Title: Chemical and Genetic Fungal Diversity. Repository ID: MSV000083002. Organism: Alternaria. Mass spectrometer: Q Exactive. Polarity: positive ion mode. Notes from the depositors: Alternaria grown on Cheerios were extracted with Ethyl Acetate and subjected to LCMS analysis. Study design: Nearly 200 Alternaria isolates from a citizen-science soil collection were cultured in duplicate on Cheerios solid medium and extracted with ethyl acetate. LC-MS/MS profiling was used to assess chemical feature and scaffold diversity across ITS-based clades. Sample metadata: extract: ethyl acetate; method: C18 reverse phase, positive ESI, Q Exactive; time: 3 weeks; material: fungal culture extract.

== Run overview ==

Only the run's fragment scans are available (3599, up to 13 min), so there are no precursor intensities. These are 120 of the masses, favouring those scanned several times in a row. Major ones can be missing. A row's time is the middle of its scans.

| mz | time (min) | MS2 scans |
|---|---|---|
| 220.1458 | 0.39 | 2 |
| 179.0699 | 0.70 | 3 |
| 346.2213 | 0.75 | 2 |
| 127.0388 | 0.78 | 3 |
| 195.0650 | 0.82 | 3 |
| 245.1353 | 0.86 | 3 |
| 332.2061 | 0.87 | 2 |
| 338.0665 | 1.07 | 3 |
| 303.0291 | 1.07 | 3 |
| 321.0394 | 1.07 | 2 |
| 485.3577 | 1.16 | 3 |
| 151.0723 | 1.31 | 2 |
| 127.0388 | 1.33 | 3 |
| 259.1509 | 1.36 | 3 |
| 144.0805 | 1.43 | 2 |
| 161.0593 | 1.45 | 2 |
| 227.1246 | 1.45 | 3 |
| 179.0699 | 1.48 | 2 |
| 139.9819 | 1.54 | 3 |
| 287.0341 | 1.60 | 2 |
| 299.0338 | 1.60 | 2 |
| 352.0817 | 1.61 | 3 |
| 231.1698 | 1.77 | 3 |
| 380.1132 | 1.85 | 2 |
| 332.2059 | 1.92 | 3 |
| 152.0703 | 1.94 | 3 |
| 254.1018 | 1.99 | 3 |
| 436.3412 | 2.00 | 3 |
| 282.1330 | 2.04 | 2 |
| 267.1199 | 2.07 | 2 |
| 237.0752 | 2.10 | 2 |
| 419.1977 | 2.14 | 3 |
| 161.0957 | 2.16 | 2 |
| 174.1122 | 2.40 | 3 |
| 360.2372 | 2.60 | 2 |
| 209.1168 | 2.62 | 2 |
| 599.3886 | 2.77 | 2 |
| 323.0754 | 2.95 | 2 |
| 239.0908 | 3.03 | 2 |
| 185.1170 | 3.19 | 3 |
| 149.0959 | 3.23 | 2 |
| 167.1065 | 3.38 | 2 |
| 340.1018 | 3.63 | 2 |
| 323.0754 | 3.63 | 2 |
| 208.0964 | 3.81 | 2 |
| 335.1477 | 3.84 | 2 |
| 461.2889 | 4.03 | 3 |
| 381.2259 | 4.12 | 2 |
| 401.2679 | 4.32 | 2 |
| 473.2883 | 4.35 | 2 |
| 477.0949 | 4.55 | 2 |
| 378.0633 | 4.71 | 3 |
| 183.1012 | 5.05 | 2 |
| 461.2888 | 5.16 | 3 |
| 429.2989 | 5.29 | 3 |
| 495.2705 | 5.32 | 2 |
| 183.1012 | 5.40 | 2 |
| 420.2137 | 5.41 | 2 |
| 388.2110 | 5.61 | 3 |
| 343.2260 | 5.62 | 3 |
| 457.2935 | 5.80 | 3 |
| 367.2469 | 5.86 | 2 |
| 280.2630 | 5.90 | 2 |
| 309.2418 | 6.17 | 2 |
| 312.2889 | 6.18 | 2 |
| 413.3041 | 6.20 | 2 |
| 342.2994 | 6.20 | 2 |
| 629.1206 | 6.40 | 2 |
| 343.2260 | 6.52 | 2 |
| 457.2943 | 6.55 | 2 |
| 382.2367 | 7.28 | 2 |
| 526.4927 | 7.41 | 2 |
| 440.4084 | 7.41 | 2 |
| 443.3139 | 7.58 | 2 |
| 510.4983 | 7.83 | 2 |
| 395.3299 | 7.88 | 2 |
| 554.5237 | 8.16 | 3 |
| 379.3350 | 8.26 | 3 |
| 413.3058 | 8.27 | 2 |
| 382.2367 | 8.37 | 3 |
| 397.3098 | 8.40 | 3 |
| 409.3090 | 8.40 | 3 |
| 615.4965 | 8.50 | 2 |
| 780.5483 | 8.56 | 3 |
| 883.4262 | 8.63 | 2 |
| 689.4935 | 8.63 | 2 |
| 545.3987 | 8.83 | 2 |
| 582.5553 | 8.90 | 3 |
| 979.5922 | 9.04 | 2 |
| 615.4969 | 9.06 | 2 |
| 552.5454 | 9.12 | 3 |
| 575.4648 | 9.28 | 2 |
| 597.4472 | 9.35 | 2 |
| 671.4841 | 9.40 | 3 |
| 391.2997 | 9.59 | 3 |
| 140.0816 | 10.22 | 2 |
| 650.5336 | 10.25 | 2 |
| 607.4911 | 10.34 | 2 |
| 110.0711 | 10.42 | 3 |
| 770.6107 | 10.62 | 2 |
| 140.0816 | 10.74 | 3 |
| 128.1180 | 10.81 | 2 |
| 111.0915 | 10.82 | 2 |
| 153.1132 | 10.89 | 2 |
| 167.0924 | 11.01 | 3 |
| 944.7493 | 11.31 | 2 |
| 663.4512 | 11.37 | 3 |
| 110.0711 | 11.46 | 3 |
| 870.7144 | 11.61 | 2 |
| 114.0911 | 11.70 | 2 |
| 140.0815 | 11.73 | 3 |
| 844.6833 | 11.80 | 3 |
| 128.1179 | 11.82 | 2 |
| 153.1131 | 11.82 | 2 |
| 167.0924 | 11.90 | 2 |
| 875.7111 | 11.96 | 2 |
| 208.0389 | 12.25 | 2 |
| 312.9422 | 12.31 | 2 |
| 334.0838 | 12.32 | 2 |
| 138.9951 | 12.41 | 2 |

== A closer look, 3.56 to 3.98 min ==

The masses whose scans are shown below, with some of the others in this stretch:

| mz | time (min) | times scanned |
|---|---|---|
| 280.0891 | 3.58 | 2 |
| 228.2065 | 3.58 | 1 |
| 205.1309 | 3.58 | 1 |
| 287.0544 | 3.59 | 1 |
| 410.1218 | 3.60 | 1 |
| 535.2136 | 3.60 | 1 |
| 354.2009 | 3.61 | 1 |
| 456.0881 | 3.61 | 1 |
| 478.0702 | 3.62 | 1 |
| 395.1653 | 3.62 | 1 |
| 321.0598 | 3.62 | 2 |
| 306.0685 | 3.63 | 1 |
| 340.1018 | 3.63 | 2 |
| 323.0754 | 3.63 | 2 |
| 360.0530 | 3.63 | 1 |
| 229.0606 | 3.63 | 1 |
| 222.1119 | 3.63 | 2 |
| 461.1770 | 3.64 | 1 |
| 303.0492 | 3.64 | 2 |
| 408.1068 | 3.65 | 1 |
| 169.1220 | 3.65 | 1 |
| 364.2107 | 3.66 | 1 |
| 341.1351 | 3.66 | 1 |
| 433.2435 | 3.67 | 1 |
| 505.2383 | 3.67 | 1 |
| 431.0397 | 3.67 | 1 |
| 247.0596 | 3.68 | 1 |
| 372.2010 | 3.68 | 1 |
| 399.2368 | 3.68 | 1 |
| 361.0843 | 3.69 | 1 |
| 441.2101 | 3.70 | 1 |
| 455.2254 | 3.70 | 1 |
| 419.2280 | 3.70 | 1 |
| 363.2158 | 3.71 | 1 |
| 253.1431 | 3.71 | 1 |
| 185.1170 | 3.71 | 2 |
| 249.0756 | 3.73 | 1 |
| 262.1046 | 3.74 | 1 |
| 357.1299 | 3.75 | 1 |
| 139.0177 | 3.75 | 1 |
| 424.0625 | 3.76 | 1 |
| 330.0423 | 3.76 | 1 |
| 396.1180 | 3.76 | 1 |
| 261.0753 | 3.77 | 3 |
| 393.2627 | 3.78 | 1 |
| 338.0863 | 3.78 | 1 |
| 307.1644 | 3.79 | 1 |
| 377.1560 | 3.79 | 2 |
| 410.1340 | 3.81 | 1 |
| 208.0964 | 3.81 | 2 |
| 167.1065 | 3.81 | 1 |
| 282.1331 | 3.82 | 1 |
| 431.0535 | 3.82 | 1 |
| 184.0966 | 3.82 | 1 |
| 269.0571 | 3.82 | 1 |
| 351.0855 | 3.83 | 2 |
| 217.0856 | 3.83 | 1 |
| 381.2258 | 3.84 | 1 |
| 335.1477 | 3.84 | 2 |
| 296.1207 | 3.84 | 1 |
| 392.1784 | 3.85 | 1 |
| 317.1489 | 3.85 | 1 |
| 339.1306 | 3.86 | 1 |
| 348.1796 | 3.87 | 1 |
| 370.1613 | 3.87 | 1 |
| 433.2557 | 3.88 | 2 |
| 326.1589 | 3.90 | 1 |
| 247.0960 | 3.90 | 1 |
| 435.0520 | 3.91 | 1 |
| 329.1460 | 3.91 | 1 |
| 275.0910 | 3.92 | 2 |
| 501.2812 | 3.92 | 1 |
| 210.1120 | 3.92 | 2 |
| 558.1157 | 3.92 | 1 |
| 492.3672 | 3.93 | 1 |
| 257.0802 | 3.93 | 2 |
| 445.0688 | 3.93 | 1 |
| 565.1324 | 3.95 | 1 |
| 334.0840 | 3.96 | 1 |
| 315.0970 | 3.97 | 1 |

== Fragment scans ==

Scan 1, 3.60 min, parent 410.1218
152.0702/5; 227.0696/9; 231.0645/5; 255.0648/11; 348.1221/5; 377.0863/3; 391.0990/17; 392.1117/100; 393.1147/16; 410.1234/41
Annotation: Best ion formula, uncertain: C22H20NO7+.
Peak assignments: 152.0702: C8H10NO2+ | 227.0696: C14H11O3+ | 231.0645: C13H11O4+ | 255.0648: C15H11O4+ | 348.1221: C21H18NO4+ | 392.1117: C22H18NO6+ | 410.1234: precursor

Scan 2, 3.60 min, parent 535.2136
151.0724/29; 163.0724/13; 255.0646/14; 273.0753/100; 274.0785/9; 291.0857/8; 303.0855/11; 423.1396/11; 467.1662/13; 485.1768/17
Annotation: Tentative formulas, best first: C25H36NaO11+, score 0.26.

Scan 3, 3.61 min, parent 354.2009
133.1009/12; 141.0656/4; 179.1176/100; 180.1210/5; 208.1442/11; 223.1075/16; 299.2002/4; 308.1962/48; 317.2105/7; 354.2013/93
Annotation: Losses from the precursor: CH2O2 to 308.1962, C6H10O4 to 208.1442. Tentative formulas, best first: C17H28N3O5+, score 0.51. The first would be C17H27N3O5 as [M+H]+. Assuming C17H28N3O5+: assigned ions: 308.1962 C16H26N3O3+, 223.1075 C11H15N2O3+, 208.1442 C11H18N3O+, 179.1176 C10H15N2O+, 141.0656 C6H9N2O2+, 133.1009 C10H13+.

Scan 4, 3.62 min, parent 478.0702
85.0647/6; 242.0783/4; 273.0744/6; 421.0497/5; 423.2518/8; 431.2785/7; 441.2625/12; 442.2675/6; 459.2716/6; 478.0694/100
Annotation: The ion is C18H21N3NaO7S2+. Another ion of the same compound would help confirm this.

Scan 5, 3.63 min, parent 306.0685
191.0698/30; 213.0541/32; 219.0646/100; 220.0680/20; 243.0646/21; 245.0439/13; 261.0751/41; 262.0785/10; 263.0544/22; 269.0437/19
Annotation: Best ion formula, uncertain: C15H13O7+. What was isolated is the M+1 isotope of that ion.

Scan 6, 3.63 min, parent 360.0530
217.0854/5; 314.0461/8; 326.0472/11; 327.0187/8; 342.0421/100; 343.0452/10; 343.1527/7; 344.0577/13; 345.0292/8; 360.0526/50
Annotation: Losses from the precursor: H2O to 342.0421. Tentative formulas, best first: C17H14NO6S+, score 0.47.

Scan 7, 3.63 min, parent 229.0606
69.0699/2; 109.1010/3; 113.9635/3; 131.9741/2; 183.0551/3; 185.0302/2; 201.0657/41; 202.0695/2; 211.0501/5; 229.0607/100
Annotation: Best ion formula, uncertain: C12H9N2O3+. The call may need more than this one scan.
Candidates for C12H8N2O3 [M+H]+, with the chance of each: 1-hydroxy-9H-pyrido[3,4-b]indole-3-carboxylic acid, O=C(O)c1cc2c([nH]c3ccccc32)c(O)n1, p=0.11 | something else, p=0.89
Peak assignments: 183.0551: C11H7N2O+ | 201.0657: C11H9N2O2+ | 211.0501: C12H7N2O2+ | 229.0607: precursor

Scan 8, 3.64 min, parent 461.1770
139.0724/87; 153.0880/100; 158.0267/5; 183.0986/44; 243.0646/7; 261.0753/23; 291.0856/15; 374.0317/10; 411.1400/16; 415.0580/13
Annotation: Best ion formula, uncertain: C22H30NaO9+. Another ion of the same compound would help confirm this.
Peak assignments: 139.0724: C6H12NaO2+ | 153.0880: C7H14NaO2+ | 183.0986: C8H16NaO3+ | 243.0646: C14H11O4+ | 261.0753: C14H13O5+ | 291.0856: C15H15O6+

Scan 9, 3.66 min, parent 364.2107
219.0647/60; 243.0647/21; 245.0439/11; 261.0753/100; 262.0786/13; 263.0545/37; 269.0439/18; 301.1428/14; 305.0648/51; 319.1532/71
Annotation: Ion C20H30NO5+, likely [M+NH4]+ of C20H26O5; structure open. Much of the strong signal is not assigned to this ion.

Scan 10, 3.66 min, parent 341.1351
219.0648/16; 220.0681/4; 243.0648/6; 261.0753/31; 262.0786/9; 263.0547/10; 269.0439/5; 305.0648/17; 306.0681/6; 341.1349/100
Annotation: Best ion formula, uncertain: C18H22NaO5+. This scan alone may not settle the call.

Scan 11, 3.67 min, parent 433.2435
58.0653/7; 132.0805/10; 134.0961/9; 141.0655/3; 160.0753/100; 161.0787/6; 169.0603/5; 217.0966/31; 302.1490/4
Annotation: Best ion formula, uncertain: C22H33N4O5+.
Candidates for C22H32N4O5 [M+H]+, with the chance of each: CC(C)CC1NC(=O)C(C)N(C)C(=O)CNC(=O)C(C(O)c2ccccc2)N(C)C1=O, p=0.22 | something else, p=0.78
Peak assignments: 58.0653: C3H8N+ | 132.0805: C9H10N+ | 134.0961: C9H12N+ | 160.0753: C10H10NO+ | 169.0603: C7H9N2O3+ | 217.0966: C12H13N2O2+ | 302.1490: C16H20N3O3+

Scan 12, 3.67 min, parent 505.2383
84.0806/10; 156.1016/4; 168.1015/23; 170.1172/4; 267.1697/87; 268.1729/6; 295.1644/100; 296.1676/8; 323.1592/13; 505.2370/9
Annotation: Tentative formulas, best first: C22H37N2O11+, score 0.81; C23H41N2O6S2+, score 0.16. The first would be C22H36N2O11 as [M+H]+. Assuming C22H37N2O11+: assigned product ions: 323.1592 C16H23N2O5+, 295.1644 C15H23N2O4+, 267.1697 C14H23N2O3+, 170.1172 C9H16NO2+, 168.1015 C9H14NO2+, 84.0806 C5H10N+.

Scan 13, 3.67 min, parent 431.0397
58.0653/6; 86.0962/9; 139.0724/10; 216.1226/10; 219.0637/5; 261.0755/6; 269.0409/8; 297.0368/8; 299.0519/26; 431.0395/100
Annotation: Low-mass fragments fit 86.0962 C5H12N+, 58.0653 C3H8N+.

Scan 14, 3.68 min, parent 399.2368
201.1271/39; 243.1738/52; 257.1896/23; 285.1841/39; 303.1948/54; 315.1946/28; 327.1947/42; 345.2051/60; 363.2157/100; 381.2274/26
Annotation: The ion is C21H35O7+.
Peak assignments: 201.1271: C14H17O+ | 257.1896: C18H25O+ | 285.1841: C19H25O2+ | 303.1948: C19H27O3+ | 315.1946: C20H27O3+ | 327.1947: C21H27O3+ | 345.2051: C21H29O4+ | 363.2157: C21H31O5+ | 381.2274: C21H33O6+

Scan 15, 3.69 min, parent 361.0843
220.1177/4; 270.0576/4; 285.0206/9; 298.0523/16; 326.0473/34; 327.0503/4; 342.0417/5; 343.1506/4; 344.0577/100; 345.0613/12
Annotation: Best ion formula, uncertain: C17H17N2O5S+.
Peak assignments: 270.0576: C15H12NO2S+ | 285.0206: C15H9O4S+ | 298.0523: C16H12NO3S+ | 326.0473: C17H12NO4S+ | 344.0577: C17H14NO5S+

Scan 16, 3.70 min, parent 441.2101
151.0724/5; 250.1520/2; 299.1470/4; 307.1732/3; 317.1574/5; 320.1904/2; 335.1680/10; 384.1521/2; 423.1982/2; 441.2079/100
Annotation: Ion C21H30N4NaO5+, likely [M+Na]+ of C21H30N4O5; structure open.
Peak assignments: 151.0724: C7H12NaO2+ | 250.1520: C11H21N3NaO2+ | 299.1470: C14H20N4NaO2+ | 307.1732: C13H24N4NaO3+ | 317.1574: C14H22N4NaO3+ | 335.1680: C14H24N4NaO4+ | 384.1521: C18H23N3NaO5+ | 423.1982: C21H28N4NaO4+ | 441.2079: precursor

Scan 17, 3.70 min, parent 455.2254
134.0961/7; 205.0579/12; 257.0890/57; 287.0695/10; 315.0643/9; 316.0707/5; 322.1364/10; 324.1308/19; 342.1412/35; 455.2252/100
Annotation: Best ion formula, uncertain: C21H36NaO9+. This scan alone may not settle the call.

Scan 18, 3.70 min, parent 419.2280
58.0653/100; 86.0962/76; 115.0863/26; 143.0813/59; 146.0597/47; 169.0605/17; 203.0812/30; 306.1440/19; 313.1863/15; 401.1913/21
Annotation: Elutes with scan 16, and the two masses fit one molecule, C21H30N4O5, as [M+Na]+ there and [M+H]+ here. The ion is then C21H31N4O5+.
Peak assignments: 58.0653: C3H8N+ | 86.0962: C5H12N+ | 115.0863: C5H11N2O+ | 143.0813: C6H11N2O2+ | 146.0597: C9H8NO+ | 169.0605: C7H9N2O3+ | 203.0812: C11H11N2O2+ | 306.1440: C15H20N3O4+ | 313.1863: C14H25N4O4+

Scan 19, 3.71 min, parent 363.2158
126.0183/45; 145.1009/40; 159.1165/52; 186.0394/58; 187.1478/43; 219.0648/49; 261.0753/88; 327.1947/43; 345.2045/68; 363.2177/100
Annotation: Ion C21H31O5+, likely [M+H]+ of C21H30O5; structure open.
Peak assignments: 145.1009: C11H13+ | 159.1165: C12H15+ | 187.1478: C14H19+ | 219.0648: C12H11O4+ | 327.1947: C21H27O3+ | 345.2045: C21H29O4+ | 363.2177: precursor

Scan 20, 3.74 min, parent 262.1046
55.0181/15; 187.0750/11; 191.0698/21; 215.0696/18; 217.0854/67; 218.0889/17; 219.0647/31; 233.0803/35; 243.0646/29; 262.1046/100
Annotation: Best ion formula, uncertain: C12H17NNaO4+. This scan alone may not settle the call.

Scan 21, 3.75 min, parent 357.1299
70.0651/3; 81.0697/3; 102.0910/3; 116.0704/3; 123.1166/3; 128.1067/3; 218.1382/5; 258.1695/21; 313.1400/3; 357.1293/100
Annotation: Losses from the precursor: CO2 to 313.1400. Low-mass fragments fit 128.1067 C7H14NO+, 123.1166 C9H15+, 116.0704 C5H10NO2+, 102.0910 C5H12NO+, 81.0697 C6H9+, 70.0651 C4H8N+.

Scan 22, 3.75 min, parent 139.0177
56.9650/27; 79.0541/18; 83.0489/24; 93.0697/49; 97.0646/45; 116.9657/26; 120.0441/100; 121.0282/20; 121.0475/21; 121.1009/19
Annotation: Unknown.

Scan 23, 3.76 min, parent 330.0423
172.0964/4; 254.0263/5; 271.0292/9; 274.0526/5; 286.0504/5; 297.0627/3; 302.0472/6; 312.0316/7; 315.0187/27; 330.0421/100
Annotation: Ion C16H12NO5S+, likely [M+H]+ of C16H11NO5S; structure open.
Peak assignments: 254.0263: C14H8NO2S+ | 271.0292: C14H9NO3S+• | 274.0526: C14H12NO3S+ | 297.0627: C16H11NO5+• | 302.0472: C15H12NO4S+ | 312.0316: C16H10NO4S+ | 315.0187: C15H9NO5S+• | 330.0421: precursor

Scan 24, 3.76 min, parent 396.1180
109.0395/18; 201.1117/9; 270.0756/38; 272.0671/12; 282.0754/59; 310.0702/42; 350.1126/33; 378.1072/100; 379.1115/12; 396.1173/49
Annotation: Ion C20H18N3O6+, likely [M+H]+ of C20H17N3O6; structure open.
Peak assignments: 109.0395: C5H5N2O+ | 270.0756: C15H12NO4+ | 272.0671: C15H12O5+• | 282.0754: C16H12NO4+ | 310.0702: C17H12NO5+ | 350.1126: C19H16N3O4+ | 378.1072: C20H16N3O5+ | 396.1173: precursor

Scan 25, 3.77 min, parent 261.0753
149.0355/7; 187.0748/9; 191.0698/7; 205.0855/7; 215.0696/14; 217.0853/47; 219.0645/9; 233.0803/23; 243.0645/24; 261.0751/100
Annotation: The ion is C14H13O5+.
Peak assignments: 187.0748: C12H11O2+ | 191.0698: C11H11O3+ | 205.0855: C12H13O3+ | 215.0696: C13H11O3+ | 217.0853: C13H13O3+ | 219.0645: C12H11O4+ | 233.0803: C13H13O4+ | 243.0645: C14H11O4+ | 261.0751: precursor

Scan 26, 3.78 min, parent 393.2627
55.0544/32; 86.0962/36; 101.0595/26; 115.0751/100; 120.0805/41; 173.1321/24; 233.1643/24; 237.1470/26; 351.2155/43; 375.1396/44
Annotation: Losses from the precursor: C3H6 to 351.2155. Low-mass fragments fit 173.1321 C13H17+, 120.0805 C8H10N+, 115.0751 C6H11O2+, 101.0595 C5H9O2+, 86.0962 C5H12N+, 55.0544 C4H7+.

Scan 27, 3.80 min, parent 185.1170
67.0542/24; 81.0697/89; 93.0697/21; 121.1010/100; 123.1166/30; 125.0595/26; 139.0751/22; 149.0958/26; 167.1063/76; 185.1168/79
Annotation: Ion C10H17O3+, likely [M+H]+ of C10H16O3; structure open.
Peak assignments: 67.0542: C5H7+ | 81.0697: C6H9+ | 93.0697: C7H9+ | 123.1166: C9H15+ | 125.0595: C7H9O2+ | 139.0751: C8H11O2+ | 149.0958: C10H13O+ | 167.1063: C10H15O2+ | 185.1168: precursor

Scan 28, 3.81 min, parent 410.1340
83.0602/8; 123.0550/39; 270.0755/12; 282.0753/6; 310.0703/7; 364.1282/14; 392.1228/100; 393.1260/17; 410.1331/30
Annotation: C21H20N3O6+ fits the precursor's mass; [M+H]+ of C21H19N3O6. Structure not assigned.
Peak assignments: 83.0602: C4H7N2+ | 123.0550: C6H7N2O+ | 270.0755: C15H12NO4+ | 282.0753: C16H12NO4+ | 310.0703: C17H12NO5+ | 364.1282: C20H18N3O4+ | 392.1228: C21H18N3O5+ | 410.1331: precursor

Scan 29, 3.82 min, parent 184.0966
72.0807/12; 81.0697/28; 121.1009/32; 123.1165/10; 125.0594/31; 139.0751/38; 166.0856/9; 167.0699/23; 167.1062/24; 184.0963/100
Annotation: Ion C9H14NO3+, likely [M+H]+ of C9H13NO3; structure open.
Candidates for C9H13NO3 [M+H]+, with the chance of each: 3-Aipta, CC(=O)C1=C(O)C(C(C)C)NC1=O, p=0.20 | something else, p=0.80
Peak assignments: 72.0807: C4H10N+ | 81.0697: C6H9+ | 125.0594: C7H9O2+ | 139.0751: C8H11O2+ | 166.0856: C9H12NO2+ | 167.0699: C9H11O3+ | 184.0963: precursor

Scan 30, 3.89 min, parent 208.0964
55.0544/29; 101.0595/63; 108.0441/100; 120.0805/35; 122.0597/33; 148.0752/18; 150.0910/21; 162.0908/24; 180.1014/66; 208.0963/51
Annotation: The ion is C11H14NO3+.
Peak assignments: 55.0544: C4H7+ | 101.0595: C5H9O2+ | 108.0441: C6H6NO+ | 120.0805: C8H10N+ | 122.0597: C7H8NO+ | 148.0752: C9H10NO+ | 150.0910: C9H12NO+ | 162.0908: C10H12NO+ | 180.1014: C10H14NO2+ | 208.0963: precursor

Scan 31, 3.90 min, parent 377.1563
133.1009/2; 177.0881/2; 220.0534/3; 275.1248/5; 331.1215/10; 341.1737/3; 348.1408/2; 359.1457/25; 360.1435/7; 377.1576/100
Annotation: Ion C18H26NaO7+, likely [M+Na]+ of C18H26O7; structure open.
Peak assignments: 133.1009: C10H13+ | 177.0881: C9H14NaO2+ | 275.1248: C14H20NaO4+ | 359.1457: C18H24NaO6+ | 377.1576: precursor

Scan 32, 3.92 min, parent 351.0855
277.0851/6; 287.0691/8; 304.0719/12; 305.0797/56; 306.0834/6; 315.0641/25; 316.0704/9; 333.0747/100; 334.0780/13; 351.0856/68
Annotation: The ion is C20H15O6+.
Peak assignments: 277.0851: C18H13O3+ | 287.0691: C19H11O3+ | 304.0719: C19H12O4+• | 305.0797: C19H13O4+ | 315.0641: C20H11O4+ | 333.0747: C20H13O5+ | 351.0856: precursor

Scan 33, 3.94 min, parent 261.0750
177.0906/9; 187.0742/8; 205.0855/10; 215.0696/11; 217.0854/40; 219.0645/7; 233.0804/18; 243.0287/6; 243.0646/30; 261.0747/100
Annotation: The ion is C14H13O5+.
Peak assignments: 177.0906: C11H13O2+ | 187.0742: C12H11O2+ | 205.0855: C12H13O3+ | 215.0696: C13H11O3+ | 217.0854: C13H13O3+ | 219.0645: C12H11O4+ | 233.0804: C13H13O4+ | 243.0646: C14H11O4+ | 261.0747: precursor

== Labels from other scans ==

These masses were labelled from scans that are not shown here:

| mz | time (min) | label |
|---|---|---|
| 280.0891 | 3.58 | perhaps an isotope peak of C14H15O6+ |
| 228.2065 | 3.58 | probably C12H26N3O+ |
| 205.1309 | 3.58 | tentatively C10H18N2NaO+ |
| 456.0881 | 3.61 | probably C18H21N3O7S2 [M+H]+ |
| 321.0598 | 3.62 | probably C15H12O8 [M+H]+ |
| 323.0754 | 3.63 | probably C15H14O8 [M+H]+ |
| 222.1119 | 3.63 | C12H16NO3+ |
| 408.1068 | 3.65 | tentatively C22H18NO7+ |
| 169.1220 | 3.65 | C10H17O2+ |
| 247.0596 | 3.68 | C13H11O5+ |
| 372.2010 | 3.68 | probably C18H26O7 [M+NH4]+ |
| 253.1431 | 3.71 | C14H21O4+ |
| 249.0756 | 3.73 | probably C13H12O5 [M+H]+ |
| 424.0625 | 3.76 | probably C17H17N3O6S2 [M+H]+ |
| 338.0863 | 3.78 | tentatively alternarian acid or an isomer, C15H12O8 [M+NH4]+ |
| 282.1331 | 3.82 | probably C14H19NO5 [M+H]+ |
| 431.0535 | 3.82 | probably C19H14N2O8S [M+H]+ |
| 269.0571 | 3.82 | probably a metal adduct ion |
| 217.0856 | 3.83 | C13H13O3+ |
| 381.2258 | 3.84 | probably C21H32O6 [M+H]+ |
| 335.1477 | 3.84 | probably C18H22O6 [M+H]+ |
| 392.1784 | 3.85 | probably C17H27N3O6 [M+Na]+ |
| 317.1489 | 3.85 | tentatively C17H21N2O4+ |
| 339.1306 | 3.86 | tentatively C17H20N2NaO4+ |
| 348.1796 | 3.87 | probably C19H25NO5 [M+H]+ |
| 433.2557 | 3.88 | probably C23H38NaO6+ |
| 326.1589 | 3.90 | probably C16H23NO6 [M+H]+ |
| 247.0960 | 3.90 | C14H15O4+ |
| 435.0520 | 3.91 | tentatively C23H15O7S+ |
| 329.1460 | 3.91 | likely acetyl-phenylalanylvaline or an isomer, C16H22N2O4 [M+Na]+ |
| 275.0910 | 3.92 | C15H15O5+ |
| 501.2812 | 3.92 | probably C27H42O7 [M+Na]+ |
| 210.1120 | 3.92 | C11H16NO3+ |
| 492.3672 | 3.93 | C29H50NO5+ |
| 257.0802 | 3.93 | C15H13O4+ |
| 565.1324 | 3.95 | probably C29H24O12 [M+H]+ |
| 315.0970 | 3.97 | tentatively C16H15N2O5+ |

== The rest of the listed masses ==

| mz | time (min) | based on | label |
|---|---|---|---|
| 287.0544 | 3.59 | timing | probably [M+H-2H2O]+ of the molecule that gives 323.0754 (C15H14O8) |
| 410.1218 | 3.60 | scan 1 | tentatively C22H20NO7+ |
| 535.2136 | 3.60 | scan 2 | unassigned |
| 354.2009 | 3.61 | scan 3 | unassigned |
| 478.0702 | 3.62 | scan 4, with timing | probably [M+Na]+ of the molecule that gives 456.0881 (C18H21N3O7S2) |
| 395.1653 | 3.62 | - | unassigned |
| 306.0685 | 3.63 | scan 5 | perhaps an isotope peak of C15H13O7+ |
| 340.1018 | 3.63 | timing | probably [M+NH4]+ of the molecule that gives 323.0754 (C15H14O8) |
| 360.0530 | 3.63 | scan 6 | unassigned |
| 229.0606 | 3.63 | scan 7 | tentatively C12H9N2O3+ |
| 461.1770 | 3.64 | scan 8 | tentatively C22H30NaO9+ |
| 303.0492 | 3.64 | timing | probably [M+H-H2O]+ of the molecule that gives 321.0598 (C15H12O8) |
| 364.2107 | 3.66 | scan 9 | probably C20H26O5 [M+NH4]+ (the spectrum may be mixed) |
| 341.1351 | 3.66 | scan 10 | tentatively C18H22NaO5+ |
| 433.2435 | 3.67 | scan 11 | tentatively C22H33N4O5+ |
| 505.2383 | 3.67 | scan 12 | unassigned |
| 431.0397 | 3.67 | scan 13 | unassigned |
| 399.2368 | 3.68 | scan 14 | C21H35O7+ |
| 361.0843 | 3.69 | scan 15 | tentatively C17H17N2O5S+ |
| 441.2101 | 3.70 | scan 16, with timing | probably [M+Na]+ of the molecule that gives 419.2280 (C21H30N4O5) |
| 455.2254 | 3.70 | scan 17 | tentatively C21H36NaO9+ |
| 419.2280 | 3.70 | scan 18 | probably C21H30N4O5 [M+H]+ |
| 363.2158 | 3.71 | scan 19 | probably C21H30O5 [M+H]+ |
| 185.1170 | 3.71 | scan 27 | probably C10H16O3 [M+H]+ |
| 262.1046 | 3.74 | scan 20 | tentatively C12H17NNaO4+ |
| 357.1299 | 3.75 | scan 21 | unassigned |
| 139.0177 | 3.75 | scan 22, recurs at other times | unassigned (perhaps background, or a peak's tail) |
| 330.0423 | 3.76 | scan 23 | probably C16H11NO5S [M+H]+ |
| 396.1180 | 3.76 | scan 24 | probably C20H17N3O6 [M+H]+ |
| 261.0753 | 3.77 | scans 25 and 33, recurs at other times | C14H13O5+ (perhaps background, or a peak's tail) |
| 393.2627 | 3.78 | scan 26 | unassigned |
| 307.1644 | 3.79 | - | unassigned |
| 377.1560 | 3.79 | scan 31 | probably C18H26O7 [M+Na]+ |
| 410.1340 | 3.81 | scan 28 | probably C21H19N3O6 [M+H]+ |
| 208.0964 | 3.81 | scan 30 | C11H14NO3+ |
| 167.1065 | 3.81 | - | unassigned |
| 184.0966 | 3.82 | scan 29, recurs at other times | probably C9H13NO3 [M+H]+ (perhaps background, or a peak's tail) |
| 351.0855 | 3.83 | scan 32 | C20H15O6+ |
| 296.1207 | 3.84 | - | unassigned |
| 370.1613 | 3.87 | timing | probably [M+Na]+ of the molecule that gives 348.1796 (C19H25NO5) |
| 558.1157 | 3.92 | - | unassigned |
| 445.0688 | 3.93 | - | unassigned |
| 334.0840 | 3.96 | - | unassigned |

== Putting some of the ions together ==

- At 3.61 min, 2 masses probably come from one molecule, C18H21N3O7S2: 456.0881 [M+H]+ and 478.0702 [M+Na]+.
- At 3.62 min, 2 masses probably come from one molecule, C15H12O8: 321.0598 [M+H]+ and 303.0492 [M+H-H2O]+.
- At 3.63 min, 3 masses probably come from one molecule, C15H14O8: 323.0754 [M+H]+, 340.1018 [M+NH4]+ and 287.0544 [M+H-2H2O]+.
- At 3.70 min, 2 masses probably come from one molecule, C21H30N4O5: 419.2280 [M+H]+ and 441.2101 [M+Na]+.
- At 3.87 min, 2 masses probably come from one molecule, C19H25NO5: 348.1796 [M+H]+ and 370.1613 [M+Na]+.